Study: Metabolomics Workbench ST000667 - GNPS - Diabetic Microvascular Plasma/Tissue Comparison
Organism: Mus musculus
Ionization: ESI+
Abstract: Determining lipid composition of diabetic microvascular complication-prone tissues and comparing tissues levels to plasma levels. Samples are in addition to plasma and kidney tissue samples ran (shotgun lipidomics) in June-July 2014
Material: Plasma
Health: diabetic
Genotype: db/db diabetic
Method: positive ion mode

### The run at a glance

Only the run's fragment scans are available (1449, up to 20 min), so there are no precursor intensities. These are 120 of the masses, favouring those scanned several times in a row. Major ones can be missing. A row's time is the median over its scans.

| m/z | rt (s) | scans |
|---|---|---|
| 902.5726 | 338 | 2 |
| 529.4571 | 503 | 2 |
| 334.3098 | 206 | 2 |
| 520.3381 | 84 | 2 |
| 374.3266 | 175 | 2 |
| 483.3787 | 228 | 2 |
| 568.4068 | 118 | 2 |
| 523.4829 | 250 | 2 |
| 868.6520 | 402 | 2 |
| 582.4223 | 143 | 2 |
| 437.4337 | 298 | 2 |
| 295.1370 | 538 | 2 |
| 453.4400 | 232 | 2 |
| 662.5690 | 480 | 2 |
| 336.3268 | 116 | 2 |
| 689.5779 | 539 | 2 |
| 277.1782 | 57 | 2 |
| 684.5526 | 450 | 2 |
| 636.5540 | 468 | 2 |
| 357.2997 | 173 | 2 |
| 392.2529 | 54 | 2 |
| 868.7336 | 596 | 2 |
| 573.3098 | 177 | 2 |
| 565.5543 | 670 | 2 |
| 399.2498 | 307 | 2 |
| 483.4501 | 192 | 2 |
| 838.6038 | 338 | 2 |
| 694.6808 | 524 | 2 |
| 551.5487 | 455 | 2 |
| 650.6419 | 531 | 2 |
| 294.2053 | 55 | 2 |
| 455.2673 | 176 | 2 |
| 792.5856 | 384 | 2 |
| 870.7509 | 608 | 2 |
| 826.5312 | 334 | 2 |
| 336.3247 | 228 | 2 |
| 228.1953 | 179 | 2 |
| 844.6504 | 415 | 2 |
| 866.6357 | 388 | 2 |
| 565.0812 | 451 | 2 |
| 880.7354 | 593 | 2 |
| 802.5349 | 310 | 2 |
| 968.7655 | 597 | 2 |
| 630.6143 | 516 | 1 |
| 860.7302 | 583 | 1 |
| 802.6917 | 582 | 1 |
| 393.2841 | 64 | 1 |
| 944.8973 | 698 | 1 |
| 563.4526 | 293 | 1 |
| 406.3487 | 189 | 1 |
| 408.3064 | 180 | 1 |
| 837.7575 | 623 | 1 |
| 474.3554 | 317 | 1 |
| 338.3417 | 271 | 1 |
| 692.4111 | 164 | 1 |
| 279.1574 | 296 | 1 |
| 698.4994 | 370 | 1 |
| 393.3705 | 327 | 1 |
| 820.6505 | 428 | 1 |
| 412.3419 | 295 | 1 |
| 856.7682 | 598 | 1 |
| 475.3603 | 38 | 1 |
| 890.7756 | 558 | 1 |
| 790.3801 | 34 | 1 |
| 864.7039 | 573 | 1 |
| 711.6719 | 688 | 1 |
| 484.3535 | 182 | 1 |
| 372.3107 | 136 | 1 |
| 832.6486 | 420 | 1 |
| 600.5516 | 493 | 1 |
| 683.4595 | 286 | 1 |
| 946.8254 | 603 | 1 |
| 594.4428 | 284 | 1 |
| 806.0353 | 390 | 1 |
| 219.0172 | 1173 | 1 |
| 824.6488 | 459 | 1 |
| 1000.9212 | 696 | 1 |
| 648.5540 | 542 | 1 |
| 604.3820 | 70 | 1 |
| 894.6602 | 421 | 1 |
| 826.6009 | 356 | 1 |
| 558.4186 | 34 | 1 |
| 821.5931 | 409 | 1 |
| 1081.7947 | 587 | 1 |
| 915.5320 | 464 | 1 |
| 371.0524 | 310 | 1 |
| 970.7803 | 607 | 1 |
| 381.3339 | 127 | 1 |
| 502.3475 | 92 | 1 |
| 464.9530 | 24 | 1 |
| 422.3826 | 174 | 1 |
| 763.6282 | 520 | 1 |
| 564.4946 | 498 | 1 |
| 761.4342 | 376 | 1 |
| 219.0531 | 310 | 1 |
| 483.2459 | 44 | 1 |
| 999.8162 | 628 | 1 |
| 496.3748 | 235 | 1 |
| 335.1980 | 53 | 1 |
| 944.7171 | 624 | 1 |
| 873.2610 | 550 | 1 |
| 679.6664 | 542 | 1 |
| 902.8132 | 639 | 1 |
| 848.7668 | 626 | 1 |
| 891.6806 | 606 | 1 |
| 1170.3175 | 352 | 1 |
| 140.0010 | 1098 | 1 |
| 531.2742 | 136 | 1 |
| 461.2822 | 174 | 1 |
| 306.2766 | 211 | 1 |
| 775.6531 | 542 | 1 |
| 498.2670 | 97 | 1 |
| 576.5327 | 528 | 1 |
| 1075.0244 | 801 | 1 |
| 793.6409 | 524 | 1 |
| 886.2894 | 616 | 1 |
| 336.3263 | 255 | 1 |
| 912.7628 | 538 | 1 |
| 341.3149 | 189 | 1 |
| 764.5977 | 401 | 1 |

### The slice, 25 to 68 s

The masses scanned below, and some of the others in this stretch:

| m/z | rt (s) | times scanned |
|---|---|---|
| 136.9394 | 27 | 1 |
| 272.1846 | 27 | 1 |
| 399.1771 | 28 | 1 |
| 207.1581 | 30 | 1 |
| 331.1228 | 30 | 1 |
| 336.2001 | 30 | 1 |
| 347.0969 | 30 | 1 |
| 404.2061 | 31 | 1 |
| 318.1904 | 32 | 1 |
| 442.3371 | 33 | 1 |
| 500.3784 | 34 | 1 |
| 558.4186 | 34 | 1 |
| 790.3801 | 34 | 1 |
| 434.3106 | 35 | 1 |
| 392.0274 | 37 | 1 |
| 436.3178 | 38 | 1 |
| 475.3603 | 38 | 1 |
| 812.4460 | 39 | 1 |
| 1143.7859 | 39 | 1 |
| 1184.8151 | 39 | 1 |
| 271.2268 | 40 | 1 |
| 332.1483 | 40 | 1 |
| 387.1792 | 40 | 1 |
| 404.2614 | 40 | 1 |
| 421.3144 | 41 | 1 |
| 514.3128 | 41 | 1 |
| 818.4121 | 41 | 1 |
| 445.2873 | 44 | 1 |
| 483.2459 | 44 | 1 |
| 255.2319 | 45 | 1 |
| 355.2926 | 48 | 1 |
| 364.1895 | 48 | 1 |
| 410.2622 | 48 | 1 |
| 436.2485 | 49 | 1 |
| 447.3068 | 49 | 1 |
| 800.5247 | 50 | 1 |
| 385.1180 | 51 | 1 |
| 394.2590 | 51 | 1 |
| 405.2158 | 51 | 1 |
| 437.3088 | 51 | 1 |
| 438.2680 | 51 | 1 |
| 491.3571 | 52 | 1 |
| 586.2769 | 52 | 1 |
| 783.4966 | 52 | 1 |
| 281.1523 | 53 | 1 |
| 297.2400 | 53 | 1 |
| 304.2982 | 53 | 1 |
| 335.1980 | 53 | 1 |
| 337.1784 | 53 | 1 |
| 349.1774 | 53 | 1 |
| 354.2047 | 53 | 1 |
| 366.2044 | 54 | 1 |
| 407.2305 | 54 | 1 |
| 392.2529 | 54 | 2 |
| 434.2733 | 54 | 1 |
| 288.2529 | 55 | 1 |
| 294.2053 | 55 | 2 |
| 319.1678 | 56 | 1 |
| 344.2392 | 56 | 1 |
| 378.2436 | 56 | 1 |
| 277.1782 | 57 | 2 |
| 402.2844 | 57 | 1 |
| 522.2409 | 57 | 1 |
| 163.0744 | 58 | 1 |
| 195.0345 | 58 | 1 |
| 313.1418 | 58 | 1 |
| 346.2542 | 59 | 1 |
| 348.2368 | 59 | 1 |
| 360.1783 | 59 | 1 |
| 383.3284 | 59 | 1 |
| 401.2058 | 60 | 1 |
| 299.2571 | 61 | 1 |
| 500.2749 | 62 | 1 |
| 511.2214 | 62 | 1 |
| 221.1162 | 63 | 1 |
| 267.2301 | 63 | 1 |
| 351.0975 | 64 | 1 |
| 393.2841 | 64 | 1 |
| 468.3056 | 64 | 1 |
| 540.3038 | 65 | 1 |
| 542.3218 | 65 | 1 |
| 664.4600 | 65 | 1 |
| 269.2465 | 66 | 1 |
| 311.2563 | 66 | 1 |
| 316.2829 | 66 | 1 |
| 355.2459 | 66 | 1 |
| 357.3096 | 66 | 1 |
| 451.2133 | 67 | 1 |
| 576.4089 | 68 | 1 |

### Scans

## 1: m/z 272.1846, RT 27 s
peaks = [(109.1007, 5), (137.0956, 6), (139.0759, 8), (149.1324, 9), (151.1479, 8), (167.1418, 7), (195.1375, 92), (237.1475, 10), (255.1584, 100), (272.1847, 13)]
Ion formula C14H26NO4+; adduct and structure open. Estimated probability 1.00.
Annotated peaks:
  m/z 272.1847 precursor
  m/z 255.1584 C14H23O4+ loss of NH3
  m/z 237.1475 C14H21O3+ loss of H2O + NH3
  m/z 195.1375 C12H19O2+ loss of C2H7NO2
  m/z 151.1479 C11H19+
  m/z 149.1324 C11H17+
  m/z 139.0759 C8H11O2+
  m/z 137.0956 C9H13O+
  m/z 109.1007 C8H13+

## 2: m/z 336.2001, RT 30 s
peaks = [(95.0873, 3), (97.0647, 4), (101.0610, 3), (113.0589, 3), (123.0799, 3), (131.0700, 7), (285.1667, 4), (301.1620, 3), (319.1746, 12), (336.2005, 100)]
Tentative composition C15H30NO7+. This spectrum alone may not be enough to confirm it. Estimated probability 0.68.
Annotated peaks:
  m/z 336.2005 precursor
  m/z 319.1746 C15H27O7+ loss of NH3
  m/z 131.0700 C6H11O3+
  m/z 123.0799 C8H11O+
  m/z 113.0589 C6H9O2+
  m/z 97.0647 C6H9O+

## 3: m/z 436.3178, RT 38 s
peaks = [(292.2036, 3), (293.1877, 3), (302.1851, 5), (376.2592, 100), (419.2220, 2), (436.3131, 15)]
Formula candidates: C22H47NO5P+ 0.13. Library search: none.

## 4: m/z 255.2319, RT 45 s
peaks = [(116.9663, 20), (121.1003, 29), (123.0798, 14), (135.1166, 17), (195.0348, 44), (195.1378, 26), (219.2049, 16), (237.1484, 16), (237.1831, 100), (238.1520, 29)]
Tentative composition C16H31O2+.

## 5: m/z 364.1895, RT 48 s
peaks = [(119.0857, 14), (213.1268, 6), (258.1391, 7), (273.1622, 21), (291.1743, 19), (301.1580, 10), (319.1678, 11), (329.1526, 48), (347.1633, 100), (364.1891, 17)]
C23H26NO3+; most likely C23H22O3 as [M+NH4]+. No structure assigned. Estimated probability 0.76.
Annotated peaks:
  m/z 364.1891 precursor
  m/z 347.1633 C23H23O3+ loss of NH3
  m/z 329.1526 C23H21O2+ loss of H2O + NH3
  m/z 319.1678 C22H23O2+ loss of CH3NO
  m/z 301.1580 C22H21O+ loss of CH5NO2
  m/z 291.1743 C21H23O+ loss of C2H3NO2
  m/z 273.1622 C21H21+ loss of C2H5NO3
  m/z 213.1268 C15H17O+
  m/z 119.0857 C9H11+

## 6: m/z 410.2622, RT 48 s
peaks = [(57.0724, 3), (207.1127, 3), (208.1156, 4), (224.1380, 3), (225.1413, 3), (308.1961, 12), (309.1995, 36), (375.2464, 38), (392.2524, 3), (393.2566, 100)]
Tentative composition C21H36N3O5+. Another ion of the same compound would help confirm this. Much of the strong signal is not assigned to this ion.

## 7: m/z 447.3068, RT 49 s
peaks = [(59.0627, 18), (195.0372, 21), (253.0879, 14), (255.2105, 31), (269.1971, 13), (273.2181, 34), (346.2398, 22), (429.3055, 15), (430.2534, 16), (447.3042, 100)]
No formula scored well. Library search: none.

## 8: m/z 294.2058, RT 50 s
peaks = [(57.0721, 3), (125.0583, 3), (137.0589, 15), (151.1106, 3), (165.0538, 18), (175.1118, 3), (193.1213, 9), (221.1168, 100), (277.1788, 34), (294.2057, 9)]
Ion formula C17H28NO3+; adduct and structure open. Estimated probability 1.00.
Annotated peaks:
  m/z 294.2057 precursor
  m/z 277.1788 C17H25O3+ loss of NH3
  m/z 221.1168 C13H17O3+ loss of C4H11N
  m/z 193.1213 C12H17O2+
  m/z 165.0538 C9H9O3+
  m/z 137.0589 C8H9O2+

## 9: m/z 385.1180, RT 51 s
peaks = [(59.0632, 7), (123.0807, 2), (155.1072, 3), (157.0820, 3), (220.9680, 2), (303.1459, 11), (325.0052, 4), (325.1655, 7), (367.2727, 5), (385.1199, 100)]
Elutes with scan 5, and together they fit one molecule, C23H22O3, as [M+NH4]+ there and [M+K]+ here. That would make the ion C23H22KO3+.

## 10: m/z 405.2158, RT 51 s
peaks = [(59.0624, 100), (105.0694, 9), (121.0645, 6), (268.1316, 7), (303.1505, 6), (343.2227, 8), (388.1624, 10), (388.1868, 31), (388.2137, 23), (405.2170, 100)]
Tentative composition C25H29N2O3+. Another ion of the same compound would help confirm this.

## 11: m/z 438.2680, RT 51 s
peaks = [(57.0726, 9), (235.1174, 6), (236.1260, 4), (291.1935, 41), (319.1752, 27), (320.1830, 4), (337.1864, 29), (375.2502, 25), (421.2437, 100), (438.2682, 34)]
C21H36N5O5+; most likely C21H32N4O5 as [M+NH4]+. No structure assigned. Estimated probability 0.83.
Possible structures for C21H32N4O5 [M+NH4]+ (probability):
  CC(C)(C)C(=O)Nc1cc(NC(=O)C(C)(C)C)c([N+](=O)[O-])cc1NC(=O)C(C)(C)C (in silico) 0.20
  other 0.80
Annotated peaks:
  m/z 438.2682 precursor
  m/z 421.2437 C21H33N4O5+ loss of NH3
  m/z 337.1864 C16H25N4O4+
  m/z 319.1752 C16H23N4O3+
  m/z 235.1174 C11H15N4O2+

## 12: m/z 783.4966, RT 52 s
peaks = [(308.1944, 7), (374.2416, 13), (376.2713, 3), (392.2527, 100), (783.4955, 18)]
Tentative composition C42H67N6O8+. Another ion of the same compound would help confirm this. Estimated probability 0.66.

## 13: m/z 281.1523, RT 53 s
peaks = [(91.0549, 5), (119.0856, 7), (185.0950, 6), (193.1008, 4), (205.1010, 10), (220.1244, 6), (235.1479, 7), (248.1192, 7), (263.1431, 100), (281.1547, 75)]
C19H21O2+; most likely C19H20O2 as [M+H]+. No structure assigned. Estimated probability 0.93.
Annotated peaks:
  m/z 281.1547 precursor
  m/z 263.1431 C19H19O+ loss of H2O
  m/z 235.1479 C18H19+ loss of CH2O2
  m/z 205.1010 C16H13+ loss of C3H8O2
  m/z 193.1008 C15H13+ loss of C4H8O2
  m/z 185.0950 C13H13O+ loss of C6H8O
  m/z 119.0856 C9H11+
  m/z 91.0549 C7H7+

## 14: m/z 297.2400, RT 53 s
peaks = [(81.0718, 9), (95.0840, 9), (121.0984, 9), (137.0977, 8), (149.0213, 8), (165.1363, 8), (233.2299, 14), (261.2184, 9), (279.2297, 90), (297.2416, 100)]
Ion formula C18H33O3+; adduct and structure open. A better scan would help confirm this.

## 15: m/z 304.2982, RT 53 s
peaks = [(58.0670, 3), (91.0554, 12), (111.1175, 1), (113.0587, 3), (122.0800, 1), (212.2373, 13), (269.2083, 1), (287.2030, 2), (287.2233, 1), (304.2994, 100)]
Ion formula C21H38N+; adduct and structure open. A better scan would help confirm this.

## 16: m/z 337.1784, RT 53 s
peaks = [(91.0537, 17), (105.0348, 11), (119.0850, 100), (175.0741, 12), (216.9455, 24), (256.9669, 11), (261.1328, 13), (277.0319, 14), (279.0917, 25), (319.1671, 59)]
Ion formula C22H25O3+; adduct and structure open. Another ion of the same compound would help confirm this. Estimated probability 0.95.
Annotated peaks:
  m/z 319.1671 C22H23O2+ loss of H2O
  m/z 119.0850 C9H11+
  m/z 91.0537 C7H7+

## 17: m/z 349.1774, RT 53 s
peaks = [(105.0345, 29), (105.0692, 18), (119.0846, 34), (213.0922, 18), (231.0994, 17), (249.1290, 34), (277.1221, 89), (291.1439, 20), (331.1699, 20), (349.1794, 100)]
Fragments with one fitting formula: 105.0692 C8H9+. No formula scored well. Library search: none.

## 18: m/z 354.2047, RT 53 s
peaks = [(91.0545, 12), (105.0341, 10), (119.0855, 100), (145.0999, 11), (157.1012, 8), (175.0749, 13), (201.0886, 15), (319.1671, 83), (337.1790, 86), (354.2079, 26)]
Ion formula C22H28NO3+; adduct and structure open. Estimated probability 0.99.
Annotated peaks:
  m/z 354.2079 precursor
  m/z 337.1790 C22H25O3+ loss of NH3
  m/z 319.1671 C22H23O2+ loss of H2O + NH3
  m/z 175.0749 C11H11O2+
  m/z 157.1012 C12H13+
  m/z 119.0855 C9H11+
  m/z 105.0341 C7H5O+
  m/z 91.0545 C7H7+

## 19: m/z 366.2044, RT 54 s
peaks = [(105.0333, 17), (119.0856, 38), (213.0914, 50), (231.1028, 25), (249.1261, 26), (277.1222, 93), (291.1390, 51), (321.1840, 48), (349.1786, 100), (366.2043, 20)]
Formula only (level 4): ion C23H28NO3+; adduct uncertain.
Annotated peaks:
  m/z 366.2043 precursor
  m/z 349.1786 C23H25O3+ loss of NH3
  m/z 321.1840 C22H25O2+ loss of CH3NO
  m/z 291.1390 C20H19O2+ loss of C3H9NO
  m/z 277.1222 C19H17O2+ loss of C4H11NO
  m/z 249.1261 C18H17O+
  m/z 231.1028 C14H15O3+
  m/z 213.0914 C14H13O2+
  m/z 119.0856 C9H11+
  m/z 105.0333 C7H5O+

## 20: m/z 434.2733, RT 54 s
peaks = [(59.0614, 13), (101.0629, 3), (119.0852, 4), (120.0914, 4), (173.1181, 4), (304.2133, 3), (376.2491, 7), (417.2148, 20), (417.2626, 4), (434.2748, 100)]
Fragments with one fitting formula: 173.1181 C9H17O3+, 119.0852 C9H11+, 59.0614 C2H7N2+. No formula scored well. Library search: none.

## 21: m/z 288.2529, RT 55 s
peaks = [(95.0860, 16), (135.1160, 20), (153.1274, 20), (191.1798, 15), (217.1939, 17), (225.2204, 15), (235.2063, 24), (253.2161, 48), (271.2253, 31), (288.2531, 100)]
Ion formula C16H34NO3+; adduct and structure open. Estimated probability 0.94.
Annotated peaks:
  m/z 288.2531 precursor
  m/z 271.2253 C16H31O3+ loss of NH3
  m/z 253.2161 C16H29O2+ loss of H2O + NH3
  m/z 235.2063 C16H27O+ loss of 2 H2O + NH3
  m/z 225.2204 C15H29O+ loss of CH5NO2
  m/z 217.1939 C16H25+
  m/z 191.1798 C14H23+
  m/z 153.1274 C10H17O+
  m/z 135.1160 C10H15+
  m/z 95.0860 C7H11+

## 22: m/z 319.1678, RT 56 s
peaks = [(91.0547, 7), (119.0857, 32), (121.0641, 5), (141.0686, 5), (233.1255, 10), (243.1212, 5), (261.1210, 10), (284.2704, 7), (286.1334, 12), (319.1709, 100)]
Tentative composition C22H23O2+.

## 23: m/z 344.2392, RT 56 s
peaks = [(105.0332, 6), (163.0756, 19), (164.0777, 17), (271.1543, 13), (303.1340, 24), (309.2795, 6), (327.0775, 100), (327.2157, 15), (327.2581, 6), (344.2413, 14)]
Tentative composition C18H34NO5+. This spectrum alone may not be enough to confirm it. Much of the strong signal is not assigned to this ion.

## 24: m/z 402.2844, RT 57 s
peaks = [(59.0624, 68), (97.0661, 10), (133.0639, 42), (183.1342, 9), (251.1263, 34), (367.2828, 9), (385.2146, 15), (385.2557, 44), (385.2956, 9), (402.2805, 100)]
No formula scored well. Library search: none.

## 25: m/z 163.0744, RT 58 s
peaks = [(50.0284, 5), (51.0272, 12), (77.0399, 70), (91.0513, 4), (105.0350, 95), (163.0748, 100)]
Tentative composition C10H11O2+. This spectrum alone may not be enough to confirm it.

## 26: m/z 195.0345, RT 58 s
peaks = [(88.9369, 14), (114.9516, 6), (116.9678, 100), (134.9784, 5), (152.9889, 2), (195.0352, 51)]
Likely inorganic or metal-containing ion. Estimated probability 0.80.

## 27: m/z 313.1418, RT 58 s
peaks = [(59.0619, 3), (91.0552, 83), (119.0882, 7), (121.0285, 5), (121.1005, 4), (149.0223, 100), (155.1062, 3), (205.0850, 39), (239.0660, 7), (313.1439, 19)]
Ion formula C19H21O4+; adduct and structure open. Estimated probability 1.00.
Annotated peaks:
  m/z 313.1439 precursor
  m/z 205.0850 C12H13O3+
  m/z 149.0223 C8H5O3+
  m/z 121.1005 C9H13+
  m/z 121.0285 C7H5O2+
  m/z 91.0552 C7H7+

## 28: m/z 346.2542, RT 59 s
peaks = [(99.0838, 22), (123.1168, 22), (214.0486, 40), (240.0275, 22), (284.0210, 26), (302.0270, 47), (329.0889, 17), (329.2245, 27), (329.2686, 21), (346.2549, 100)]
Fragments with one fitting formula: 123.1168 C9H15+. No formula scored well. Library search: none.

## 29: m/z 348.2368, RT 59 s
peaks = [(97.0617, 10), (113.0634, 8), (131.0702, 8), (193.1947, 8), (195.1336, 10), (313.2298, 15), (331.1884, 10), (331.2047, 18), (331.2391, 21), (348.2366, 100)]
No formula scored well. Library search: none.

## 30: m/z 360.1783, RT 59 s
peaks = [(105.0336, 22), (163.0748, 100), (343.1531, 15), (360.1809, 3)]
Tentatively Di(propylene glycol) dibenzoate, CC(COCC(C)OC(=O)c1ccccc1)OC(=O)c1ccccc1 or a related isomer (C20H22O5, [M+NH4]+). Estimated probability 0.58.
Possible structures for C20H22O5 [M+NH4]+ (probability):
  Di(propylene glycol) dibenzoate, CC(COCC(C)OC(=O)c1ccccc1)OC(=O)c1ccccc1 0.40
  3-(3-benzoyloxypropoxy)propyl benzoate, O=C(OCCCOCCCOC(=O)c1ccccc1)c1ccccc1 0.08
  2-(2-benzoyloxypropoxy)propyl benzoate, CC(COC(=O)c1ccccc1)OCC(C)OC(=O)c1ccccc1 0.04
  2-(1-benzoyloxypropan-2-yloxy)propyl benzoate, CC(COC(=O)c1ccccc1)OC(C)COC(=O)c1ccccc1 0.03
  other 0.45
Annotated peaks:
  m/z 360.1809 precursor
  m/z 343.1531 C20H23O5+ loss of NH3
  m/z 163.0748 C10H11O2+
  m/z 105.0336 C7H5O+

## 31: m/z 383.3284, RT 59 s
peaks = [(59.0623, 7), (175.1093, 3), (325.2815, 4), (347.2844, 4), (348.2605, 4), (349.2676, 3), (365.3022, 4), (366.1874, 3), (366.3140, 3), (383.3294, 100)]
No formula scored well. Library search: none.

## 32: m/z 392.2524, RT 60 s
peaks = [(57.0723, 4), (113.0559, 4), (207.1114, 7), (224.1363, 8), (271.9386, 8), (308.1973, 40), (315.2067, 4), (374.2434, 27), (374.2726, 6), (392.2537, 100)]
C21H34N3O4+; most likely C21H33N3O4 as [M+H]+. No structure assigned. Estimated probability 0.94.
Possible structures for C21H33N3O4 [M+H]+ (probability):
  CC(C)(C)C(=O)Nc1cc(NC(=O)C(C)(C)C)c(O)c(NC(=O)C(C)(C)C)c1 (in silico) 0.04
  CC(C)CC(=O)Nc1cc(NC(=O)CC(C)C)c(O)c(NC(=O)CC(C)C)c1 (in silico) 0.04
  CCCCC(=O)Nc1cc(NC(=O)CCCC)c(O)c(NC(=O)CCCC)c1 (in silico) 0.03
  other 0.89
Annotated peaks:
  m/z 392.2537 precursor
  m/z 374.2434 C21H32N3O3+ loss of H2O
  m/z 315.2067 C19H27N2O2+ loss of C2H7NO2
  m/z 308.1973 C16H26N3O3+ loss of C5H8O
  m/z 207.1114 C11H15N2O2+

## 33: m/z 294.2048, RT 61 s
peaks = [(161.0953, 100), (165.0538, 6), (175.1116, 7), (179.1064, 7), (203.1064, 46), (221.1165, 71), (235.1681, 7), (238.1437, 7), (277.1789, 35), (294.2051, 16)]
Ion formula C17H28NO3+; adduct and structure open. Estimated probability 1.00.
Annotated peaks:
  m/z 294.2051 precursor
  m/z 277.1789 C17H25O3+ loss of NH3
  m/z 238.1437 C13H20NO3+ loss of C4H8
  m/z 235.1681 C15H23O2+ loss of C2H5NO
  m/z 221.1165 C13H17O3+ loss of C4H11N
  m/z 179.1064 C11H15O2+
  m/z 175.1116 C12H15O+
  m/z 165.0538 C9H9O3+
  m/z 161.0953 C11H13O+

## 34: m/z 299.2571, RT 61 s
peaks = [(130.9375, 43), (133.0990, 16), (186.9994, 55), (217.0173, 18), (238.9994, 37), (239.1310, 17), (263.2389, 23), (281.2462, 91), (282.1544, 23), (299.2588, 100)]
Ion formula C18H35O3+; adduct and structure open.

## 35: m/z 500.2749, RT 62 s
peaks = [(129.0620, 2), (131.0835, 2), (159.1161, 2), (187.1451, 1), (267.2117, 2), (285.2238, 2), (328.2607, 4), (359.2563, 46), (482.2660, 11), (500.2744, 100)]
LPE 20:5, C25H42NO7P, [M+H]+; lysophosphatidylethanolamine by its class-specific fragments. The chain is known only by its carbons and double bonds.
Annotated peaks:
  m/z 500.2744 precursor
  m/z 482.2660 C25H41NO6P+ loss of H2O
  m/z 359.2563 C23H35O3+

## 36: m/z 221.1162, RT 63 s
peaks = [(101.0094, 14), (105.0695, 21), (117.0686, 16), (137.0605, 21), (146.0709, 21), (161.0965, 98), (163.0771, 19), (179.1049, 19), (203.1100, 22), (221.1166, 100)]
Tentative composition C13H17O3+. This spectrum alone may not be enough to confirm it.

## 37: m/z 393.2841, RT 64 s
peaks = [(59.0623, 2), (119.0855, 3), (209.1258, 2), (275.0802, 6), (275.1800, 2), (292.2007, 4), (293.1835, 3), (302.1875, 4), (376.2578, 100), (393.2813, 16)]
[M+NH4]+ of C21H33N3O3; best candidate, uncertain: CC(C)(C)C(=O)Nc1cc(NC(=O)C(C)(C)C)cc(NC(=O)C(C)(C)C)c1. Estimated probability 0.59.
Possible structures for C21H33N3O3 [M+NH4]+ (probability):
  CC(C)(C)C(=O)Nc1cc(NC(=O)C(C)(C)C)cc(NC(=O)C(C)(C)C)c1 0.59
  other 0.41
Annotated peaks:
  m/z 393.2813 precursor
  m/z 376.2578 C21H34N3O3+ loss of NH3

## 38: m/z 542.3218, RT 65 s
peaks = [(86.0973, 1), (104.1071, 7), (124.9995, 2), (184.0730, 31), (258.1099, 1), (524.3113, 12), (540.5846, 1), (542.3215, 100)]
LPC 20:5, C28H48NO7P, [M+H]+; lysophosphatidylcholine by its class-specific fragments.
Annotated peaks:
  m/z 542.3215 precursor
  m/z 524.3113 C28H47NO6P+ loss of H2O
  m/z 184.0730 C5H15NO4P+
  m/z 124.9995 C2H6O4P+
  m/z 104.1071 C5H14NO+
  m/z 86.0973 C5H12N+

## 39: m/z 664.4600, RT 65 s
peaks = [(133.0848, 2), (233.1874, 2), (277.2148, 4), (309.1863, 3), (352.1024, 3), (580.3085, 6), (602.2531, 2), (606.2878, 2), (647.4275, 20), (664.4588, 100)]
Tentative composition C34H66NO11+. This spectrum alone may not be enough to confirm it.

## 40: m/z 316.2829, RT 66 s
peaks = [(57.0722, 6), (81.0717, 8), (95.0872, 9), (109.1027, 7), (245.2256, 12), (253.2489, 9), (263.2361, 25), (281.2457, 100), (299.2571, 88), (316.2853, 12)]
C18H38NO3+; most likely C18H34O3 as [M+NH4]+. No structure assigned. Estimated probability 0.98.
Possible structures for C18H34O3 [M+NH4]+ (probability):
  10-Oxooctadecanoic acid, CCCCCCCCC(=O)CCCCCCCCC(=O)O 0.19
  FA 18:1+1O, CCCCCCCCC1OC1CCCCCCCC(=O)O 0.13
  9-Oxooctadecanoic acid, CCCCCCCCCC(=O)CCCCCCCC(=O)O 0.10
  8-oxo-octadecanoic acid, CCCCCCCCCCC(=O)CCCCCCC(=O)O 0.03
  12-Oxooctadecanoic acid, CCCCCCC(=O)CCCCCCCCCCC(=O)O 0.03
  other 0.52
Annotated peaks:
  m/z 316.2853 precursor
  m/z 299.2571 C18H35O3+ loss of NH3
  m/z 281.2457 C18H33O2+ loss of H2O + NH3
  m/z 263.2361 C18H31O+ loss of 2 H2O + NH3
  m/z 245.2256 C18H29+

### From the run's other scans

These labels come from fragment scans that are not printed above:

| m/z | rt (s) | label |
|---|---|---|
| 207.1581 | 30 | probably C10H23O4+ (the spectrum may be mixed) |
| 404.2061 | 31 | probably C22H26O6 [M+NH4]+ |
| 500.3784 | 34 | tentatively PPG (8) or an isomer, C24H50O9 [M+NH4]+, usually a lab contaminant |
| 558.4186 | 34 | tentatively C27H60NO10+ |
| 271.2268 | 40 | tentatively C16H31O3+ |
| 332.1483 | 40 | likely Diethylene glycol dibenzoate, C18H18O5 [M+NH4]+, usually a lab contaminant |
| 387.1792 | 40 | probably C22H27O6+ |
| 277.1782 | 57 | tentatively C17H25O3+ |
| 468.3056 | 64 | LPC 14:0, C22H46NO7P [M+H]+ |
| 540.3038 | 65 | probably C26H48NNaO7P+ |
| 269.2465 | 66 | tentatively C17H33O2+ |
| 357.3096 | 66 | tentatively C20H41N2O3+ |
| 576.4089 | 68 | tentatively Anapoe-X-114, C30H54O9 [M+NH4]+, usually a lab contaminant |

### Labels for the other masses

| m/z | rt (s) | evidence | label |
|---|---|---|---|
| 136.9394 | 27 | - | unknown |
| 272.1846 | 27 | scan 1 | C14H26NO4+ |
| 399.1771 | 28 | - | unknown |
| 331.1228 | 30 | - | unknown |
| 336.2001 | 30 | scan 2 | tentatively C15H30NO7+ |
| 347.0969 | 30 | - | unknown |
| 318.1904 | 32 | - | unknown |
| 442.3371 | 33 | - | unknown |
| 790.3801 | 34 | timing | probably [2M+NH4]+ of the molecule that gives 404.2061 (C22H26O6) |
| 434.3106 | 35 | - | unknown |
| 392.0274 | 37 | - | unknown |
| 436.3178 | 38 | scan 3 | unknown |
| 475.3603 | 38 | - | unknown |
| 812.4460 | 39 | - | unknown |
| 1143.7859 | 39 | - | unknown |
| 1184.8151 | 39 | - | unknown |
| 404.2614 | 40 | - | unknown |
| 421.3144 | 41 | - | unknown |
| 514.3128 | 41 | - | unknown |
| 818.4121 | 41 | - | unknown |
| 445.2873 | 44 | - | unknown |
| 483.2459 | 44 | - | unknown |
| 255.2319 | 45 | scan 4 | tentatively C16H31O2+ |
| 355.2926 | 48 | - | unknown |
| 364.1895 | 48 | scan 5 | probably C23H22O3 [M+NH4]+ |
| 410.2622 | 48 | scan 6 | tentatively C21H36N3O5+ (the spectrum may be mixed) |
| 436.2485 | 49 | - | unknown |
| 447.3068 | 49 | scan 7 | unknown |
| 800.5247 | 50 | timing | probably [2M+NH4]+ of the molecule that gives 392.2529 (C21H33N3O4) |
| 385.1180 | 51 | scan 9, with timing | probably [M+K]+ of the molecule that gives 364.1895 (C23H22O3) |
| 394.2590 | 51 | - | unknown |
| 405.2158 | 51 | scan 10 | tentatively C25H29N2O3+ |
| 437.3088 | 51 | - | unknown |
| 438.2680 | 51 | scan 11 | probably C21H32N4O5 [M+NH4]+ |
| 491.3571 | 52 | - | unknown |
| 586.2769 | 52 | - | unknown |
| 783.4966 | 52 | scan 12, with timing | probably [2M+H]+ of the molecule that gives 392.2529 (C21H33N3O4) |
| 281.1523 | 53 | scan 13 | probably C19H20O2 [M+H]+ |
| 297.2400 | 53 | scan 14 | probably C18H33O3+ |
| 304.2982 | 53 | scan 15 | probably C21H38N+ |
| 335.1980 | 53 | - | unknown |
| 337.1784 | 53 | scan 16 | probably C22H25O3+ |
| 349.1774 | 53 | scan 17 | unknown |
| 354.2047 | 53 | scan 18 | C22H28NO3+ |
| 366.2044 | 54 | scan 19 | C23H28NO3+ |
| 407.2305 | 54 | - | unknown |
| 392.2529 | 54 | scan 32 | probably C21H33N3O4 [M+H]+ |
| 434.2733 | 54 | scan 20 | unknown |
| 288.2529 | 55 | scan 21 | C16H34NO3+ |
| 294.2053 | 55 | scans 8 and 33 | C17H28NO3+ |
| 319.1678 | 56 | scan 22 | tentatively C22H23O2+ |
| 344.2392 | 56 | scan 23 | tentatively C18H34NO5+ (the spectrum may be mixed) |
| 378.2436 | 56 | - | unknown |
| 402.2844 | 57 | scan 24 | unknown |
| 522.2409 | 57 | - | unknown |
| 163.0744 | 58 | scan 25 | tentatively C10H11O2+ |
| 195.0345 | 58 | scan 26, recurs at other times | probably an inorganic or metal-containing ion (perhaps background, or a peak's tail) |
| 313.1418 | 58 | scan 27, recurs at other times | C19H21O4+ (perhaps background, or a peak's tail) |
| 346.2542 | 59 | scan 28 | unknown |
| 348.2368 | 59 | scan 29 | unknown |
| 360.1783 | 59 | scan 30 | tentatively Di(propylene glycol) dibenzoate or an isomer, C20H22O5 [M+NH4]+, usually a lab contaminant |
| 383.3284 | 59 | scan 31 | unknown |
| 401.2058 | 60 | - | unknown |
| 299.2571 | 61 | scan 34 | probably C18H35O3+ |
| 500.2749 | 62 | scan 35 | LPE 20:5, C25H42NO7P [M+H]+ |
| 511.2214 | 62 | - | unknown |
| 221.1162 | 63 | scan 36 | tentatively C13H17O3+ |
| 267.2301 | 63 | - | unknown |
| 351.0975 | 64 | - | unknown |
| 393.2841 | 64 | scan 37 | tentatively CC(C)(C)C(=O)Nc1cc(NC(=O)C(C)(C)C)cc(NC(=O)C(C)(C)C)c1, C21H33N3O3 [M+NH4]+, usually a lab contaminant |
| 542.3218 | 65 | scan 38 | LPC 20:5, C28H48NO7P [M+H]+ |
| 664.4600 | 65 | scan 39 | tentatively C34H66NO11+ |
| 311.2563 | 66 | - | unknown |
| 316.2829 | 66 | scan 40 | probably C18H34O3 [M+NH4]+ |
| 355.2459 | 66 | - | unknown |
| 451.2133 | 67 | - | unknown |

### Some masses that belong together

- At 31 s, 2 masses probably come from one molecule, C22H26O6: 404.2061 [M+NH4]+ and 790.3801 [2M+NH4]+.
- At 48 s, 2 masses probably come from one molecule, C23H22O3: 364.1895 [M+NH4]+ and 385.1180 [M+K]+.
- At 54 s, 3 masses probably come from one molecule, C21H33N3O4: 392.2529 [M+H]+, 783.4966 [2M+H]+ and 800.5247 [2M+NH4]+.